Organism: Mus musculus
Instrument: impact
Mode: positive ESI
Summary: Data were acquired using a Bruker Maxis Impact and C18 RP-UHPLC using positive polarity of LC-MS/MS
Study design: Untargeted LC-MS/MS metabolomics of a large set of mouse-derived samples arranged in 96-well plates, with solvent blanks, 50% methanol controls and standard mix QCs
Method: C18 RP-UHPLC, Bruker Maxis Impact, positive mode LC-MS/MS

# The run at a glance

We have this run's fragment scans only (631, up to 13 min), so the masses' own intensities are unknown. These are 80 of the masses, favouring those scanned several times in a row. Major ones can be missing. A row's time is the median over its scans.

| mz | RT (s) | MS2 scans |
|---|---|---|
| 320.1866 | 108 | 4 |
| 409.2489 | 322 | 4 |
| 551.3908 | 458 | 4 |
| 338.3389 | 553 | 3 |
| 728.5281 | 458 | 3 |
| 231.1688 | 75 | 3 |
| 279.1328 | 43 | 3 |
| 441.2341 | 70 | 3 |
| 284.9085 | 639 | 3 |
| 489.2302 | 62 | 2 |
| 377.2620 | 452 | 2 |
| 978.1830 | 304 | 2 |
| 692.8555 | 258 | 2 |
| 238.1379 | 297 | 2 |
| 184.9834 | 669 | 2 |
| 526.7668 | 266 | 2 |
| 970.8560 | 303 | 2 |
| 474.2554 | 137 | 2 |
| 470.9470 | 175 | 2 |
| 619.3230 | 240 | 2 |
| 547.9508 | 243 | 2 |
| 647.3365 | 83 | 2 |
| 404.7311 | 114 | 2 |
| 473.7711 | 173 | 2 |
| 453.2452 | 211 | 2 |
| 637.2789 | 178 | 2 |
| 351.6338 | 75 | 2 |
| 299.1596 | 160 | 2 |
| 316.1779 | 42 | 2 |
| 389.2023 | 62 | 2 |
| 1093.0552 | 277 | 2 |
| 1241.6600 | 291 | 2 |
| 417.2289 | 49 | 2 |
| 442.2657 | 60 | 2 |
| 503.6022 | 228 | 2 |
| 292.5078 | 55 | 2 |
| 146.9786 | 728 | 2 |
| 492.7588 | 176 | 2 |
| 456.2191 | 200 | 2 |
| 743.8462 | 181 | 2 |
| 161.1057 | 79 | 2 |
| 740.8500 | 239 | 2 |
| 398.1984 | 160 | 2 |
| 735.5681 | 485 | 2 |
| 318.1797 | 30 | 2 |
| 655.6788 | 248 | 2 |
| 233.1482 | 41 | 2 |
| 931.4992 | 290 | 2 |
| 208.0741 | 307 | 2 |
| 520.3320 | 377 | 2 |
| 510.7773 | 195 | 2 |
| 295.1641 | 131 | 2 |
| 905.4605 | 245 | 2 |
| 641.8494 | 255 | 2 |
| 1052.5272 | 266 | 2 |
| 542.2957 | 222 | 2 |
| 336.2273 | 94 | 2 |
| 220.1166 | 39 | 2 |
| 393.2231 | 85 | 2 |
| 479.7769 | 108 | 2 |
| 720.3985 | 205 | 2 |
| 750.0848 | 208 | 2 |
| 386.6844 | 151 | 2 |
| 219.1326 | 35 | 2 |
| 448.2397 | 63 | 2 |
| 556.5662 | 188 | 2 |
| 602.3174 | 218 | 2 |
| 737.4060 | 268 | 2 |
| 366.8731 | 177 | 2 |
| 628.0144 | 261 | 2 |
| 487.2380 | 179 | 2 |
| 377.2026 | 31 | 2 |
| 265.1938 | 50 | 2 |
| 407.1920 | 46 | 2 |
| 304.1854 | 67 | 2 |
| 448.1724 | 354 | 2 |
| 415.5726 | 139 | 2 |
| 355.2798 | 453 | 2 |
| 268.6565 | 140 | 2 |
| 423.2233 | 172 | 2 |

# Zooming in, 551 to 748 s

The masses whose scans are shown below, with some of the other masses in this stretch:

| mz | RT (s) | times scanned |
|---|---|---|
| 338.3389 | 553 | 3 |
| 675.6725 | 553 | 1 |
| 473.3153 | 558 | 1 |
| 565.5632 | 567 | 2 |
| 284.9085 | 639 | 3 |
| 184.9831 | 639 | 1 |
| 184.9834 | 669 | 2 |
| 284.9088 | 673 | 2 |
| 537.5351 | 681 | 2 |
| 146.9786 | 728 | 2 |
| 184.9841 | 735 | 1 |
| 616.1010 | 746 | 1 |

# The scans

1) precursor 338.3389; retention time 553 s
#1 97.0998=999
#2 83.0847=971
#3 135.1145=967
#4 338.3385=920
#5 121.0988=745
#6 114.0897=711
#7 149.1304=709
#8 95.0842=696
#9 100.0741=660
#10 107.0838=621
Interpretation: Tentative composition C22H44NO+. Estimated probability 0.80.
Peak assignments:
- 83.0847: C6H11+
- 95.0842: C7H11+
- 97.0998: C7H13+
- 100.0741: C5H10NO+
- 107.0838: C8H11+
- 114.0897: C6H12NO+
- 121.0988: C9H13+
- 135.1145: C10H15+
- 149.1304: C11H17+
- 338.3385: C22H44NO+ precursor

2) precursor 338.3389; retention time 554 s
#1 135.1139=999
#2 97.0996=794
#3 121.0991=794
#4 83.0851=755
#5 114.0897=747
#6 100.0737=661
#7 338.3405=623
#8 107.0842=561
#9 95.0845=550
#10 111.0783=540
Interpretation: Tentative composition C22H44NO+. Estimated probability 0.80.
Peak assignments:
- 83.0851: C6H11+
- 95.0845: C7H11+
- 97.0996: C7H13+
- 100.0737: C5H10NO+
- 107.0842: C8H11+
- 111.0783: C7H11O+
- 114.0897: C6H12NO+
- 121.0991: C9H13+
- 135.1139: C10H15+
- 338.3405: C22H44NO+ precursor

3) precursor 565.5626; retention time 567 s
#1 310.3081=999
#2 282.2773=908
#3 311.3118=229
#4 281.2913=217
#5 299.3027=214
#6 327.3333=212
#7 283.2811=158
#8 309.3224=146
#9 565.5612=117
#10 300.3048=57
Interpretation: [M+H]+ of C36H72N2O2; probably N-[2-(hexadecanoylamino)ethyl]octadecanamide, CCCCCCCCCCCCCCCCCC(=O)NCCNC(=O)CCCCCCCCCCCCCCC or a near isomer. Estimated probability 0.73.
Peak assignments:
- 281.2913: C18H37N2+
- 282.2773: C18H36NO+
- 299.3027: C18H39N2O+
- 309.3224: C20H41N2+
- 310.3081: C20H40NO+
- 327.3333: C20H43N2O+
- 565.5612: C36H73N2O2+ precursor

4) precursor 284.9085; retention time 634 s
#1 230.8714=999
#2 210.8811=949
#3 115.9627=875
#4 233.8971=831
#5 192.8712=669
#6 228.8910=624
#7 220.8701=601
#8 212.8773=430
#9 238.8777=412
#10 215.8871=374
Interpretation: Reads as inorganic or metal-containing ion. Estimated probability 0.80.

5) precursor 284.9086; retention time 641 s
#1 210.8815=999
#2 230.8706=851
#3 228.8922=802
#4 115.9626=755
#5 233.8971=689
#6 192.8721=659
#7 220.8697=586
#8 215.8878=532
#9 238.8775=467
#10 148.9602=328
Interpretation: Reads as inorganic or metal-containing ion. Estimated probability 0.80.

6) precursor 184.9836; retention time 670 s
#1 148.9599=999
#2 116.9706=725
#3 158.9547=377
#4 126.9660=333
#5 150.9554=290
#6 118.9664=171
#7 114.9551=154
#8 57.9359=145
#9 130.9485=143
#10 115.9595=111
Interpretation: Reads as inorganic or metal-containing ion. Estimated probability 0.80.

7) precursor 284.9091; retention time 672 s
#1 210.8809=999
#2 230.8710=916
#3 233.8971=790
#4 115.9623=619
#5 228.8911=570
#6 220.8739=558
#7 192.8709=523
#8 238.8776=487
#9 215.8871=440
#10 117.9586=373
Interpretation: Reads as inorganic or metal-containing ion. Estimated probability 0.80.

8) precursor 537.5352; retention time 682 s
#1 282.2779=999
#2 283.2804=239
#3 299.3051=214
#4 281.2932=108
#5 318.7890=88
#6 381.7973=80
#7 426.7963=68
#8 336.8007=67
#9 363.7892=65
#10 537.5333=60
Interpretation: Tentatively N-[2-(hexadecanoylamino)ethyl]hexadecanamide, CCCCCCCCCCCCCCCC(=O)NCCNC(=O)CCCCCCCCCCCCCCC or a related isomer (C34H68N2O2, [M+H]+). Estimated probability 0.66.
Peak assignments:
- 281.2932: C18H37N2+
- 282.2779: C18H36NO+
- 299.3051: C18H39N2O+
- 537.5333: C34H69N2O2+ precursor

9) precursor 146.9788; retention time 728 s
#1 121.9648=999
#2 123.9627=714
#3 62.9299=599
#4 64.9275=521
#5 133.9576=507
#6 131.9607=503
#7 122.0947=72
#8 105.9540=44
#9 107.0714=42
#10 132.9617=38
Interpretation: Reads as inorganic or metal-containing ion. Estimated probability 0.80.

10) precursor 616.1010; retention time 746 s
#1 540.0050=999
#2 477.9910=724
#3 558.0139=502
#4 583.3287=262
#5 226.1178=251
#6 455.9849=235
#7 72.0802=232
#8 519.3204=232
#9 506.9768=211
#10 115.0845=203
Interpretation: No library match. No formula scored well. Small ions: 115.0845 C5H11N2O+, 72.0802 C4H10N+.

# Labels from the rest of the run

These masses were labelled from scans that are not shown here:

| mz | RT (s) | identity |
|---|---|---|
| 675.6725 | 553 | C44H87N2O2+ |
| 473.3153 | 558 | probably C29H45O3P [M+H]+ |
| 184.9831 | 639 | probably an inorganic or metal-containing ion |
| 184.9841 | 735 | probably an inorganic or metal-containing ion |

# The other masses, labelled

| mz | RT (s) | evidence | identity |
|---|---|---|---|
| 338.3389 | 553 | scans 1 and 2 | tentatively C22H44NO+ |
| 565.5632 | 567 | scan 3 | likely N-[2-(hexadecanoylamino)ethyl]octadecanamide or an isomer, C36H72N2O2 [M+H]+, usually a lab contaminant |
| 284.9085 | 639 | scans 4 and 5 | probably an inorganic or metal-containing ion |
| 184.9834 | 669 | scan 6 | probably an inorganic or metal-containing ion |
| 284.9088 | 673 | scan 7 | probably an inorganic or metal-containing ion |
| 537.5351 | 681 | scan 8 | tentatively N-[2-(hexadecanoylamino)ethyl]hexadecanamide or an isomer, C34H68N2O2 [M+H]+, usually a lab contaminant |
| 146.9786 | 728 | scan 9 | probably an inorganic or metal-containing ion |
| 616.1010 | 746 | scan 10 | unlabelled |